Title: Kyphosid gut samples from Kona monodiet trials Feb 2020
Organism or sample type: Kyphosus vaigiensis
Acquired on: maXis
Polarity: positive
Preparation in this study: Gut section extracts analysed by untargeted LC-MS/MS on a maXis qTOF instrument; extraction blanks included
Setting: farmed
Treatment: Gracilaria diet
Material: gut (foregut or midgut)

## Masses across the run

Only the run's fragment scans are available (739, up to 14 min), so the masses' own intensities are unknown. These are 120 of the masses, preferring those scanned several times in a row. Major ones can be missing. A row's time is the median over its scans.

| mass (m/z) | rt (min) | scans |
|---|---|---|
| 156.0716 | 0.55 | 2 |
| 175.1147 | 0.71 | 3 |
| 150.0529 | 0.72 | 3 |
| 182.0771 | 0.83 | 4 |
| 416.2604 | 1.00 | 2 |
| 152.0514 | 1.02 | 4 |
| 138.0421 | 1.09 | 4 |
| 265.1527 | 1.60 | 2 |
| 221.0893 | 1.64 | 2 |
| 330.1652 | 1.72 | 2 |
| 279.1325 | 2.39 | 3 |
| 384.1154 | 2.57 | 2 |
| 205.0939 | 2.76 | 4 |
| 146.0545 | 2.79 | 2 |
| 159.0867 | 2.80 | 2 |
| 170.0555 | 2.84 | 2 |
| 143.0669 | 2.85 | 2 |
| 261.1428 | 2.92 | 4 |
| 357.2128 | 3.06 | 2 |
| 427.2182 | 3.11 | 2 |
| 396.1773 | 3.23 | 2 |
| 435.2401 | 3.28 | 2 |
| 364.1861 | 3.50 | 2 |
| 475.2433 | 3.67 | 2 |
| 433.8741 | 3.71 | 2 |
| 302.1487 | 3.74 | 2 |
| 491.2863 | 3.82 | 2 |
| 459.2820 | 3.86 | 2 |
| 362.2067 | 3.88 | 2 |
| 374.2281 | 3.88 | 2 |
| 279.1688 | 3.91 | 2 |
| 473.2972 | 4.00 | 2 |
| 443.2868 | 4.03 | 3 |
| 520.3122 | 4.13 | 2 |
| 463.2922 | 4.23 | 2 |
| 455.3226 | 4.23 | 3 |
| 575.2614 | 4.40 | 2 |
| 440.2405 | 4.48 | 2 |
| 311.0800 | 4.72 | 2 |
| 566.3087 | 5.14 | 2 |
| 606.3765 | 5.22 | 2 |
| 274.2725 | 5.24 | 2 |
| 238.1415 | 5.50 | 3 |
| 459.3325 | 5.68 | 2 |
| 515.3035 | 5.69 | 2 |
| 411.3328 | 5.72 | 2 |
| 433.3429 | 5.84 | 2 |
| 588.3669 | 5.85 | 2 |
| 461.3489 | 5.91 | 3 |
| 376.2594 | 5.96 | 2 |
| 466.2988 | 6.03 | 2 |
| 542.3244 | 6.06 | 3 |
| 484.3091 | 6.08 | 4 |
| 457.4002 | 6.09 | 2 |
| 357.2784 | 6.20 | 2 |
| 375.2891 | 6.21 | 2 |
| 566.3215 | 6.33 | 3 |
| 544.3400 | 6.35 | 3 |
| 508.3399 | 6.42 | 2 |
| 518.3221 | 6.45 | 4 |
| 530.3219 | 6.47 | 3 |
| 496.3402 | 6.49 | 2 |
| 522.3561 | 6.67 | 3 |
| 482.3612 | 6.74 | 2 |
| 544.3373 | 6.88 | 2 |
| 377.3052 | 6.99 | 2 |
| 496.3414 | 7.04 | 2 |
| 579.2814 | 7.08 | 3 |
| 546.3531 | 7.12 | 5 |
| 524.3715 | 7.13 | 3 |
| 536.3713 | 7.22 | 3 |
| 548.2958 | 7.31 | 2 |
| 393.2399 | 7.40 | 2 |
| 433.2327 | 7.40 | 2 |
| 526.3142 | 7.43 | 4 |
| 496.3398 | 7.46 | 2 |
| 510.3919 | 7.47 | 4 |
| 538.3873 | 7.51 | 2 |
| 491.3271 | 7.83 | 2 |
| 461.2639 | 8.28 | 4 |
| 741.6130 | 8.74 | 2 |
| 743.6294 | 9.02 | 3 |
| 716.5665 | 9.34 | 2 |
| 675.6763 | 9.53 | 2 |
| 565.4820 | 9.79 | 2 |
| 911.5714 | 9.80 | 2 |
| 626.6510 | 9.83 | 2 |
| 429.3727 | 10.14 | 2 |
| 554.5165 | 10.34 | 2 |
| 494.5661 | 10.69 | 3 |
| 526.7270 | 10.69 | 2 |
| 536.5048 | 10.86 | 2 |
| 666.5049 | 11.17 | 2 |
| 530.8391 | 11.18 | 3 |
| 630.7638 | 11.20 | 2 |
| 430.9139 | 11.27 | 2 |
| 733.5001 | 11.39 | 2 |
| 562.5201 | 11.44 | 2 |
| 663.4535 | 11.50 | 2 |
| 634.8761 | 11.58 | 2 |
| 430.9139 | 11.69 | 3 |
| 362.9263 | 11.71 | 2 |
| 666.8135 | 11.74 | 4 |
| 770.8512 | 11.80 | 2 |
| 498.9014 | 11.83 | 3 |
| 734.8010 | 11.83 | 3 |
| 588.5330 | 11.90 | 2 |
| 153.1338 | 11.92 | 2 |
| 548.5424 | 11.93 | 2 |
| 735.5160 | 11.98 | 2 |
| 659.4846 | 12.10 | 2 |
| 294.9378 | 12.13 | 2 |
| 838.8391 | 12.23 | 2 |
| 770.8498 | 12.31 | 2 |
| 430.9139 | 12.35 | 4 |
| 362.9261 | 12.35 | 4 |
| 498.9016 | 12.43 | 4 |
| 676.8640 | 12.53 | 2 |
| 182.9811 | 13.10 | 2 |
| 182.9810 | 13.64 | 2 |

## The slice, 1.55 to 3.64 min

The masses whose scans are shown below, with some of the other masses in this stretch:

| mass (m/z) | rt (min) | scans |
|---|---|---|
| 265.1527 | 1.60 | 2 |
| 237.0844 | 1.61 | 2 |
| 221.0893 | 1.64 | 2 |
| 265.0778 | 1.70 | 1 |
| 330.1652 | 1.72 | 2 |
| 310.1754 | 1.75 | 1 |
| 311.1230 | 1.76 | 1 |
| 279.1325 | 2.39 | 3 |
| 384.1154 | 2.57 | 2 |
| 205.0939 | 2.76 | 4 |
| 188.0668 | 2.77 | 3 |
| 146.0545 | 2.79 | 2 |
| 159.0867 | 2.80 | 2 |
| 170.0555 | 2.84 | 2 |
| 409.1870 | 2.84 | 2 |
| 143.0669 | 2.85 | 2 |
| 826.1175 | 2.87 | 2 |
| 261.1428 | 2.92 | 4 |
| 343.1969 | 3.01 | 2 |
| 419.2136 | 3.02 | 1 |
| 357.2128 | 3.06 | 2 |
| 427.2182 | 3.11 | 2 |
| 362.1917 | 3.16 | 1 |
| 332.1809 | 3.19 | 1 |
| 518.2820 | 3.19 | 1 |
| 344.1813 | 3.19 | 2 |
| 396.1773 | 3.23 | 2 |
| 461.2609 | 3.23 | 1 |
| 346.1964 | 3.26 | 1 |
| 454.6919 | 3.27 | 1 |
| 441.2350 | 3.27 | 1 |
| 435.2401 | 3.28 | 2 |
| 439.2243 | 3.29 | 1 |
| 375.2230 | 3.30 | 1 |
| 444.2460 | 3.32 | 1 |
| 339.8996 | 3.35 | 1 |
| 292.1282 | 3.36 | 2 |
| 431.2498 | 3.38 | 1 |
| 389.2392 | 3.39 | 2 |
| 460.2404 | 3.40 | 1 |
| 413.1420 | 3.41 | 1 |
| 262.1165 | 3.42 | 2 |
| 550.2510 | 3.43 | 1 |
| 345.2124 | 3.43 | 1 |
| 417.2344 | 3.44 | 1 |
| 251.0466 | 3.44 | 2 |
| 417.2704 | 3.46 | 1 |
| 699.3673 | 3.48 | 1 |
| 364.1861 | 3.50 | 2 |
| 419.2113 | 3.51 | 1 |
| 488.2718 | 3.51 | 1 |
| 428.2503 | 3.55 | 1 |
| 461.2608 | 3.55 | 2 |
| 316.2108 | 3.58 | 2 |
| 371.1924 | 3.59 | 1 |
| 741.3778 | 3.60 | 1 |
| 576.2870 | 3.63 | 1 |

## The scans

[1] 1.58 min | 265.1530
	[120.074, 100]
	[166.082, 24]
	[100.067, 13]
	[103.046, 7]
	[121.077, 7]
Tentative composition C14H21N2O3+. Much of the strong signal is not assigned to this ion.

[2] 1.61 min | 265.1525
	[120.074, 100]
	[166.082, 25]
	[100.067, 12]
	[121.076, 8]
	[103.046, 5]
Tentative composition C14H21N2O3+. Much of the strong signal is not assigned to this ion.

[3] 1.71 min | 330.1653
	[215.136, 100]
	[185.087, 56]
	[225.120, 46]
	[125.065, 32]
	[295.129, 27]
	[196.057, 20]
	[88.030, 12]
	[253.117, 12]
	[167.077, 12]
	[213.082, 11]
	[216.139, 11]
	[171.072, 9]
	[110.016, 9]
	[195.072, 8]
Tentative composition C14H24N3O6+. A better scan would help confirm this.

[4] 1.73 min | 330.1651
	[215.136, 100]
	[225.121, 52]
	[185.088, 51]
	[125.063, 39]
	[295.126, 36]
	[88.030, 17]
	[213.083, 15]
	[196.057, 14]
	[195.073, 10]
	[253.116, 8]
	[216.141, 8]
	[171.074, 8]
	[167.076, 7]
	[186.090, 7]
Tentative composition C14H24N3O6+. A better scan would help confirm this.

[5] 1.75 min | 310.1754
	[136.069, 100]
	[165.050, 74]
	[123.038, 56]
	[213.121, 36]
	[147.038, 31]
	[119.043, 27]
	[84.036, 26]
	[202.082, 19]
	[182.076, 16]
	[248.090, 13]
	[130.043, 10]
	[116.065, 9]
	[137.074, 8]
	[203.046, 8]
Tentative composition C15H24N3O4+. A better scan would help confirm this. Much of the strong signal is not assigned to this ion.

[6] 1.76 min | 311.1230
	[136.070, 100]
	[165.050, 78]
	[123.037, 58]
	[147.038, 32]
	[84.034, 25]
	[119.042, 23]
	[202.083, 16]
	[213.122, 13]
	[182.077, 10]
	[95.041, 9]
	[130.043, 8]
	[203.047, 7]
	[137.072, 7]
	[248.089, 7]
Tentative composition C14H19N2O6+. A better scan would help confirm this. Much of the strong signal is not assigned to this ion.

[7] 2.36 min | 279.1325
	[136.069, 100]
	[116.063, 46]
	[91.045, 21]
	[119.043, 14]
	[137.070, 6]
Tentative composition C14H19N2O4+. A better scan would help confirm this. Much of the strong signal is not assigned to this ion.

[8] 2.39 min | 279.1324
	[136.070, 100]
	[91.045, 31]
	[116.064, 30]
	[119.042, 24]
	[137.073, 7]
Tentative composition C14H19N2O4+. A better scan would help confirm this. Much of the strong signal is not assigned to this ion.

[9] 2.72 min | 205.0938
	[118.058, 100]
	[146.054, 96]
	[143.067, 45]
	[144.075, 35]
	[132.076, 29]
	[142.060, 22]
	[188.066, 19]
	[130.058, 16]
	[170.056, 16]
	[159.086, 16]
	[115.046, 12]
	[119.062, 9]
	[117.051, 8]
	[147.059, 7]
Losses from the precursor: H2O + NH3 to 170.056.

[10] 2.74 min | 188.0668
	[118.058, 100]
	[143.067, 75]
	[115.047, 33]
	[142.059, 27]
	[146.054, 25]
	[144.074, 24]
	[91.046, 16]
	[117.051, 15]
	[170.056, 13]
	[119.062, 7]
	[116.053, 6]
Losses from the precursor: H2O to 170.056. Low-mass fragments fit 170.056 C6H8N3O3+.

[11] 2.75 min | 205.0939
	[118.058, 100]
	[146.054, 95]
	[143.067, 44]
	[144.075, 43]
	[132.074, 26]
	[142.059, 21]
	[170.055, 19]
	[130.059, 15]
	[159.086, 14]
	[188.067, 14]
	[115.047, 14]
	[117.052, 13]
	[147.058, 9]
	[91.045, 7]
Losses from the precursor: NH3 to 188.067.

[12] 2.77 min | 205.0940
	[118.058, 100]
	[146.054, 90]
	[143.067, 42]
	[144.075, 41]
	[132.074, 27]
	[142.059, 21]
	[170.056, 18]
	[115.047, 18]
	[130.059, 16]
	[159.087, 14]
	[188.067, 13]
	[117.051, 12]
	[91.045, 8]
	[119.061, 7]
Losses from the precursor: NH3 to 188.067.

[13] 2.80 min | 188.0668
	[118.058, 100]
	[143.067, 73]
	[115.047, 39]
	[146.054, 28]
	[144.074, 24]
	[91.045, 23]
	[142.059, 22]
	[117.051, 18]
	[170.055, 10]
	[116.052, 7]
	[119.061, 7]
Tentative composition C6H10N3O4+. Possibly formed in the source. Much of the strong signal is not assigned to this ion.

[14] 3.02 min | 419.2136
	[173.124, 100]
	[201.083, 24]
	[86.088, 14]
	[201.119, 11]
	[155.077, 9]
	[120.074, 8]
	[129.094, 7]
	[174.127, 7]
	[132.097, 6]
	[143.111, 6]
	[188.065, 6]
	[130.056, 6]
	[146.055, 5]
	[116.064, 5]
The ion is C17H31N4O8+. A better scan would help confirm this.

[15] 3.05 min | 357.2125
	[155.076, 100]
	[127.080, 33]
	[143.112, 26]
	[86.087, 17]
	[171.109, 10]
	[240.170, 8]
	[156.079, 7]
Tentative composition C16H29N4O5+. A better scan would help confirm this.

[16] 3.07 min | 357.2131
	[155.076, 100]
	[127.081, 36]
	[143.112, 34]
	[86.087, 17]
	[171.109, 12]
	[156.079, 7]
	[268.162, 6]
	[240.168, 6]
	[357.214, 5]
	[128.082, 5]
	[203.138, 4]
The ion is C16H29N4O5+. A better scan would help confirm this.

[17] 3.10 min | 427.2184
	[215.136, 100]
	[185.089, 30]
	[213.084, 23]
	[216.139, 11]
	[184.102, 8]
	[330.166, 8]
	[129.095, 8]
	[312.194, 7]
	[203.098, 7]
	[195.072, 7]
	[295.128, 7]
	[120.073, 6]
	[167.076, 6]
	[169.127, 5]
Tentative composition C19H31N4O7+. A better scan would help confirm this. Much of the strong signal is not assigned to this ion.

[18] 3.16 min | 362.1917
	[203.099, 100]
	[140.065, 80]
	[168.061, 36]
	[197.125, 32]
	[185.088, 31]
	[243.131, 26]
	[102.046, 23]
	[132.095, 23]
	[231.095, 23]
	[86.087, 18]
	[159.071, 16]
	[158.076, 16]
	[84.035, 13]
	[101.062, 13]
The ion is C15H28N3O7+. A better scan would help confirm this. Much of the strong signal is not assigned to this ion.

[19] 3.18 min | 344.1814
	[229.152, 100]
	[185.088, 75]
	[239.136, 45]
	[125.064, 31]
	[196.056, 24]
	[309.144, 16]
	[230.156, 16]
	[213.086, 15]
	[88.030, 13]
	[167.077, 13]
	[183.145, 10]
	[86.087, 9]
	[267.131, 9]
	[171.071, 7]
The ion is C15H26N3O6+. A better scan would help confirm this.

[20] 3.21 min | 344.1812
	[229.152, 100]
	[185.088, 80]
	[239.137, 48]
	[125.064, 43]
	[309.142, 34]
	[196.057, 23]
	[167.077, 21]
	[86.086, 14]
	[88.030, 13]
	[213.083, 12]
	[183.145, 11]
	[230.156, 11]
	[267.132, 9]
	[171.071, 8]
The ion is C15H26N3O6+. A better scan would help confirm this.

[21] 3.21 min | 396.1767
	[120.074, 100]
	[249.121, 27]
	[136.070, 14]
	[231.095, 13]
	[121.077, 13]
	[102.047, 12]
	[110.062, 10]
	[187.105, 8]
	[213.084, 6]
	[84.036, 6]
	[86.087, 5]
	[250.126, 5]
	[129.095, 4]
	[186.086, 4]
The ion is C18H26N3O7+. A better scan would help confirm this. Much of the strong signal is not assigned to this ion.

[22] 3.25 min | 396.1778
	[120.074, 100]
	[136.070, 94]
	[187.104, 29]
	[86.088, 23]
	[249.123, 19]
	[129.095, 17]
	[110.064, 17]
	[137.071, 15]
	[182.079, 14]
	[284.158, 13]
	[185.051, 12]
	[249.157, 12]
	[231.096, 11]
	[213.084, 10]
Tentative composition C18H26N3O7+. A better scan would help confirm this. Much of the strong signal is not assigned to this ion.

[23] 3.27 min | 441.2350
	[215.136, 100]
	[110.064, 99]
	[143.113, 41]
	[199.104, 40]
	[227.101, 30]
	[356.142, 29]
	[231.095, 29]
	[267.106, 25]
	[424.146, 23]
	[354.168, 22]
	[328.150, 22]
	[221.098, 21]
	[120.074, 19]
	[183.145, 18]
The ion is C20H33N4O7+. A better scan would help confirm this.

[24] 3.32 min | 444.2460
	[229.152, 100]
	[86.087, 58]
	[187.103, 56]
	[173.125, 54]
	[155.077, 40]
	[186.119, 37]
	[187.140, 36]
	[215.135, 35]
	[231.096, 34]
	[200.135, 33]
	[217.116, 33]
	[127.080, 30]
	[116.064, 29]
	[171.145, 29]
Tentative composition C19H34N5O7+. The call may need more than this one scan.

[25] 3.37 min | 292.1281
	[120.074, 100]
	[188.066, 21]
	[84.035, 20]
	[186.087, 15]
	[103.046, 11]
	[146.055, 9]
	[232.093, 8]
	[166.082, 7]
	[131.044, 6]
Tentative composition C14H18N3O4+. A better scan would help confirm this. Much of the strong signal is not assigned to this ion.

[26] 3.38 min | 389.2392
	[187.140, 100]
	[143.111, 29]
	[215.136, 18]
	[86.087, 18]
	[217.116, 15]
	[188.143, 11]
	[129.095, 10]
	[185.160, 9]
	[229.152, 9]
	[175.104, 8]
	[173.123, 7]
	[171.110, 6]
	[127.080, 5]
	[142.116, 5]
The ion is C17H33N4O6+. A better scan would help confirm this. Much of the strong signal is not assigned to this ion.

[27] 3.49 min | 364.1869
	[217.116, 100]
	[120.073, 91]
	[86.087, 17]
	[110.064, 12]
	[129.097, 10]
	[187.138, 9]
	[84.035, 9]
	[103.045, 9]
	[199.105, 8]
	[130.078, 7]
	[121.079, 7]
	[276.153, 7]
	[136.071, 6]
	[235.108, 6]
Tentative composition C18H26N3O5+. Another ion of the same compound would help confirm this. Much of the strong signal is not assigned to this ion.

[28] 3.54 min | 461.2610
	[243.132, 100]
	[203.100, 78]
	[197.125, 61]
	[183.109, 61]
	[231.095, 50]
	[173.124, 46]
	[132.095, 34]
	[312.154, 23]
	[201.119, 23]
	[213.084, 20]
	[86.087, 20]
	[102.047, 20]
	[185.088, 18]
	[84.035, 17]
The ion is C20H37N4O8+. A better scan would help confirm this.

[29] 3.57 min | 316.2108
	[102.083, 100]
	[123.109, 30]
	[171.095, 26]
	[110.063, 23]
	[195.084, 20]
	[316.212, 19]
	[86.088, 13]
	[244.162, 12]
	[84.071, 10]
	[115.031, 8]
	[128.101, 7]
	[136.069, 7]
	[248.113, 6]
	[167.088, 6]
Tentative composition C16H30NO5+. A better scan would help confirm this. Much of the strong signal is not assigned to this ion.

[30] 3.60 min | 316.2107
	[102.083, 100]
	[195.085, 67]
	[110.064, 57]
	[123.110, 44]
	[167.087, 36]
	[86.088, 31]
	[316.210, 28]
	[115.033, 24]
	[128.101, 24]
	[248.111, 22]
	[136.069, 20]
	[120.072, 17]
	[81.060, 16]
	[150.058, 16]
Tentative composition C16H30NO5+. A better scan would help confirm this. Much of the strong signal is not assigned to this ion.

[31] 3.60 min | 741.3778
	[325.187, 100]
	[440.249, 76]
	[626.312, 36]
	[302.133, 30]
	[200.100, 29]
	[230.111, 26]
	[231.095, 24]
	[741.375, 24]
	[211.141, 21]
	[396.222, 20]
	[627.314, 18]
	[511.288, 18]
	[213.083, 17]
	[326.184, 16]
Tentative composition C32H53N8O12+.
Peaks:
  213.083: C4H13N4O6+
  396.222: C17H34NO9+
  626.312: C27H44N7O10+
  741.375: C32H53N8O12+ (precursor)

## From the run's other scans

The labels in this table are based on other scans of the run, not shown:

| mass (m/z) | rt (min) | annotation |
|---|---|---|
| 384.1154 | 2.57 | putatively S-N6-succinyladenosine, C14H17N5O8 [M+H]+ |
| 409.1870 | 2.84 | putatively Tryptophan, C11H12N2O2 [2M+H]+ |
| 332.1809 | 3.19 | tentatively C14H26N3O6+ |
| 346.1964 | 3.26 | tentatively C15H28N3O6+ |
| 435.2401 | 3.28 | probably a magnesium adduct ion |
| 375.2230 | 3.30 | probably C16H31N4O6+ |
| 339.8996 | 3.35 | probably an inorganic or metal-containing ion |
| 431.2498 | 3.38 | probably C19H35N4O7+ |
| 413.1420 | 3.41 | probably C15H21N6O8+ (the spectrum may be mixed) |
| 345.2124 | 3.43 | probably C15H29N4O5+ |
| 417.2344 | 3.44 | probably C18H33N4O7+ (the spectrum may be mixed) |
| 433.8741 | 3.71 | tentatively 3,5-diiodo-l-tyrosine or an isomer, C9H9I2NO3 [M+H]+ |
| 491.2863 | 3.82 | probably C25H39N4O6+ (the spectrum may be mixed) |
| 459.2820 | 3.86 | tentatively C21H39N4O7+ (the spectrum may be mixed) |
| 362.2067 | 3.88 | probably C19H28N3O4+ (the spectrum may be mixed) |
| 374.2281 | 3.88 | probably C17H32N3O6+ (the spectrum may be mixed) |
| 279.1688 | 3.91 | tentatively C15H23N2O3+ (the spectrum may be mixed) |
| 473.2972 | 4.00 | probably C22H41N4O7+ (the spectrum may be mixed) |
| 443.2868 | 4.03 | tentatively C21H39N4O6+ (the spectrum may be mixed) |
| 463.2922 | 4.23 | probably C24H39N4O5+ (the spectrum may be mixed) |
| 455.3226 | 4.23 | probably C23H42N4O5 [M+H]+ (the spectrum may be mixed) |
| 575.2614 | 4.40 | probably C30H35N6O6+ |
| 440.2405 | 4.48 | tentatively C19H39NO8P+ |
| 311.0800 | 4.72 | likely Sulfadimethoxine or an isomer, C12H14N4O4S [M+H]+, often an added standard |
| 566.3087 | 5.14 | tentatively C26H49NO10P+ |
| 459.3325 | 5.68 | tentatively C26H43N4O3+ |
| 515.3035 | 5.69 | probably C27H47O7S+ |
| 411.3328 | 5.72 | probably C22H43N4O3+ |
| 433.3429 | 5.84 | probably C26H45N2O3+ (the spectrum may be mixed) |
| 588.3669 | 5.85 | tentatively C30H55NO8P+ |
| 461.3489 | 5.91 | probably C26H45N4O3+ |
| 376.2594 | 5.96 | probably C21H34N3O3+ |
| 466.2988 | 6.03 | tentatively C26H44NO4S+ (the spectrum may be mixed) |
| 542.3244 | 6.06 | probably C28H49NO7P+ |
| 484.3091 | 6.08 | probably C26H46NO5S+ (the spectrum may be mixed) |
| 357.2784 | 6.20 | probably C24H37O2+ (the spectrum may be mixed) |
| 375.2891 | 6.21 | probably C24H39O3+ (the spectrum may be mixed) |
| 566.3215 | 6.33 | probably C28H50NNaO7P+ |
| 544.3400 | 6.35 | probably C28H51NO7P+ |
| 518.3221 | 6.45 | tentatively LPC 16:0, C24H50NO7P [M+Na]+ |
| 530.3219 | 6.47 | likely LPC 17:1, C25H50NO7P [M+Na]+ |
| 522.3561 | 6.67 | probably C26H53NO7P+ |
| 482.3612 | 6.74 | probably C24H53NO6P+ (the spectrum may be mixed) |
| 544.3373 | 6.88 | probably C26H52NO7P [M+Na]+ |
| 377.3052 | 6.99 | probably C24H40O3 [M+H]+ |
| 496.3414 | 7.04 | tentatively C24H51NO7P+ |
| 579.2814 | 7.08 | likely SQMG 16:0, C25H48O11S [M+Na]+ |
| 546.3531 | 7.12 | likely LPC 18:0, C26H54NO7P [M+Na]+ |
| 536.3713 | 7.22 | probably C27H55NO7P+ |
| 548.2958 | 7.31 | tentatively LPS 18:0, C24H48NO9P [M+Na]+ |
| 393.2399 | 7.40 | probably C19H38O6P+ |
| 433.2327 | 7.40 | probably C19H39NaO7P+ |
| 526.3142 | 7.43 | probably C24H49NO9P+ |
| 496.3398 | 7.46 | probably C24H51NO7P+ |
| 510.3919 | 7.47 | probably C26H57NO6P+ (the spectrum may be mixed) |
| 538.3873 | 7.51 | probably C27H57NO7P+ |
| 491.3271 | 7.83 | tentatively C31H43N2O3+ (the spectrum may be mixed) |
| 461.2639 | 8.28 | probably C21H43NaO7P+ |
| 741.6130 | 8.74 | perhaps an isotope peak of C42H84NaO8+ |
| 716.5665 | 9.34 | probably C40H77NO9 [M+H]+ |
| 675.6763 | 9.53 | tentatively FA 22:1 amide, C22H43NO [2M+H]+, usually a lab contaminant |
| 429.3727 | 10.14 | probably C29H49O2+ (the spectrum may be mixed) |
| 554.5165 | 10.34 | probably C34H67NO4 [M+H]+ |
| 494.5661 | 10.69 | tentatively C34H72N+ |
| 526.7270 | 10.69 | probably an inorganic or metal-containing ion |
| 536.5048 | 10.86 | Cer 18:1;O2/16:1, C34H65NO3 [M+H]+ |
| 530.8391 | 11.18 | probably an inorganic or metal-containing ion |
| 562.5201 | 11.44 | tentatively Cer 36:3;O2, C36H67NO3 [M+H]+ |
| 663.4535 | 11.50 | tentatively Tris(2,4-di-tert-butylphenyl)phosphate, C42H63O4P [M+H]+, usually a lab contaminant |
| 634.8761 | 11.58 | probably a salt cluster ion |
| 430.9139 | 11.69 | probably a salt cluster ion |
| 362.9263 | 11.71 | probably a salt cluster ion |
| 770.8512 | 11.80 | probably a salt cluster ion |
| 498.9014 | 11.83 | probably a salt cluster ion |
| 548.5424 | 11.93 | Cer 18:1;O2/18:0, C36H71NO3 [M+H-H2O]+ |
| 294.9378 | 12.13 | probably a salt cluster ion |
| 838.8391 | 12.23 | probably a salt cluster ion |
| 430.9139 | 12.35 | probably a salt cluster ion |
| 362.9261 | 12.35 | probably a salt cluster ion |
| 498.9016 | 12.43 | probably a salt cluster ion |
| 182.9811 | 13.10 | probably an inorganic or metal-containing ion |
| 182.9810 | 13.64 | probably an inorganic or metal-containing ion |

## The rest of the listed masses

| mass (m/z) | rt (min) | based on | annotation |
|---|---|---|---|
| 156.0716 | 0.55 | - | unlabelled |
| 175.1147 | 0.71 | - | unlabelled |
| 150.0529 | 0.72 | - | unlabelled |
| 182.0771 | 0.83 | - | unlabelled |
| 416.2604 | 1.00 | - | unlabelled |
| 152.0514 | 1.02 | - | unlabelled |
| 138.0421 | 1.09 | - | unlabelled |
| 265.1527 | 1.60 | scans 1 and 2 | tentatively C14H21N2O3+ (the spectrum may be mixed) |
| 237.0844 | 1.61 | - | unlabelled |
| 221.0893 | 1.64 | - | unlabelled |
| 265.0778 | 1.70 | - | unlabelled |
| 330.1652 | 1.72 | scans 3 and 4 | tentatively C14H24N3O6+ |
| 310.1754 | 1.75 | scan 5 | tentatively C15H24N3O4+ (the spectrum may be mixed) |
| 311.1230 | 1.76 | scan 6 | tentatively C14H19N2O6+ (the spectrum may be mixed) |
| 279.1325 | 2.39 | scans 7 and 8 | tentatively C14H19N2O4+ (the spectrum may be mixed) |
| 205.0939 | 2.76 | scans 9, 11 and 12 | unlabelled |
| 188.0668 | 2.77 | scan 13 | tentatively C6H10N3O4+ (the spectrum may be mixed) |
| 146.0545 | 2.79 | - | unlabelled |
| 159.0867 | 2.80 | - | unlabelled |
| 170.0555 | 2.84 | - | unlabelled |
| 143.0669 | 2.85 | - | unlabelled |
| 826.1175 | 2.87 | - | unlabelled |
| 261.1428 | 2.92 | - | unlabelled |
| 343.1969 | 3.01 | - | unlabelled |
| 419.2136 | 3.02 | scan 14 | probably C17H31N4O8+ |
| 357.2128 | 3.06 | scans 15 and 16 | tentatively C16H29N4O5+ |
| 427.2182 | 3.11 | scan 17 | tentatively C19H31N4O7+ (the spectrum may be mixed) |
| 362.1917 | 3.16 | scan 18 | probably C15H28N3O7+ (the spectrum may be mixed) |
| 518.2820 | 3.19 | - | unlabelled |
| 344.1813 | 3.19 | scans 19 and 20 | probably C15H26N3O6+ |
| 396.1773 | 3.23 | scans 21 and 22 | probably C18H26N3O7+ (the spectrum may be mixed) |
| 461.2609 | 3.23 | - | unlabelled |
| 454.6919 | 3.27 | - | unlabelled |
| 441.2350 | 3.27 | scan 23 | probably C20H33N4O7+ |
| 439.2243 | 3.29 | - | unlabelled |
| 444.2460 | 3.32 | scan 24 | tentatively C19H34N5O7+ |
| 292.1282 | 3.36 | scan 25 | tentatively C14H18N3O4+ (the spectrum may be mixed) |
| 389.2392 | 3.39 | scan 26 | probably C17H33N4O6+ (the spectrum may be mixed) |
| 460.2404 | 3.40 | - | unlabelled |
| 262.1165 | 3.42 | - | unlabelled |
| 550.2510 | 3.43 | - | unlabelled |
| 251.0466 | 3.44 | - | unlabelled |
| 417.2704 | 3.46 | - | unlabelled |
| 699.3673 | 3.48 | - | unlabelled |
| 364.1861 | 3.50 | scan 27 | tentatively C18H26N3O5+ (the spectrum may be mixed) |
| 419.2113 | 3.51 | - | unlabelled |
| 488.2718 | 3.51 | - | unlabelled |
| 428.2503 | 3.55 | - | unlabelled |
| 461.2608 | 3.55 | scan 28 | probably C20H37N4O8+ |
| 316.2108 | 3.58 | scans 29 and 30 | tentatively C16H30NO5+ (the spectrum may be mixed) |
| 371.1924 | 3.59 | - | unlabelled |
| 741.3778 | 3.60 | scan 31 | tentatively C32H53N8O12+ |
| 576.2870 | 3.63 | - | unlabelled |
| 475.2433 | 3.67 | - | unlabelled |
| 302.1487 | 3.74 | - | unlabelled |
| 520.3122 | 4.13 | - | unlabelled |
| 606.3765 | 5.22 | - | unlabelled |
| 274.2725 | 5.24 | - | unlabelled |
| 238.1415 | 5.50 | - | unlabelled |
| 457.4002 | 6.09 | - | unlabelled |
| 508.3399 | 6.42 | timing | probably [M+H]+ of the molecule that gives 530.3219 (likely LPC 17:1) |
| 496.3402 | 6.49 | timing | probably [M+H]+ of the molecule that gives 518.3221 (tentatively LPC 16:0) |
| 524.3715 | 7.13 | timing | probably [M+H]+ of the molecule that gives 546.3531 (likely LPC 18:0) |
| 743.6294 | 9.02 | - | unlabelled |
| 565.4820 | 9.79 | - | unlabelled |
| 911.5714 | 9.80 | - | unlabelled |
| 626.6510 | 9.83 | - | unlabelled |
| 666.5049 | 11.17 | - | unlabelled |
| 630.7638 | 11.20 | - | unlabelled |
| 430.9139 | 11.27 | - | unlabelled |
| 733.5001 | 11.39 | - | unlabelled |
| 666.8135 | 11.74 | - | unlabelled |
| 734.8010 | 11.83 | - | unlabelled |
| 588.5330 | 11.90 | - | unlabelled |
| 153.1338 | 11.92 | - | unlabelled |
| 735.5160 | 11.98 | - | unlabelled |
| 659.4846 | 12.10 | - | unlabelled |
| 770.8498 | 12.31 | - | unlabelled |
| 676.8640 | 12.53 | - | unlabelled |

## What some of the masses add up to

- At 6.45 min, 2 masses probably come from one molecule, tentatively LPC 16:0 (C24H50NO7P): 518.3221 [M+Na]+ and 496.3402 [M+H]+.
- At 6.47 min, 2 masses probably come from one molecule, likely LPC 17:1 (C25H50NO7P): 530.3219 [M+Na]+ and 508.3399 [M+H]+.
- At 7.12 min, 2 masses probably come from one molecule, likely LPC 18:0 (C26H54NO7P): 546.3531 [M+Na]+ and 524.3715 [M+H]+.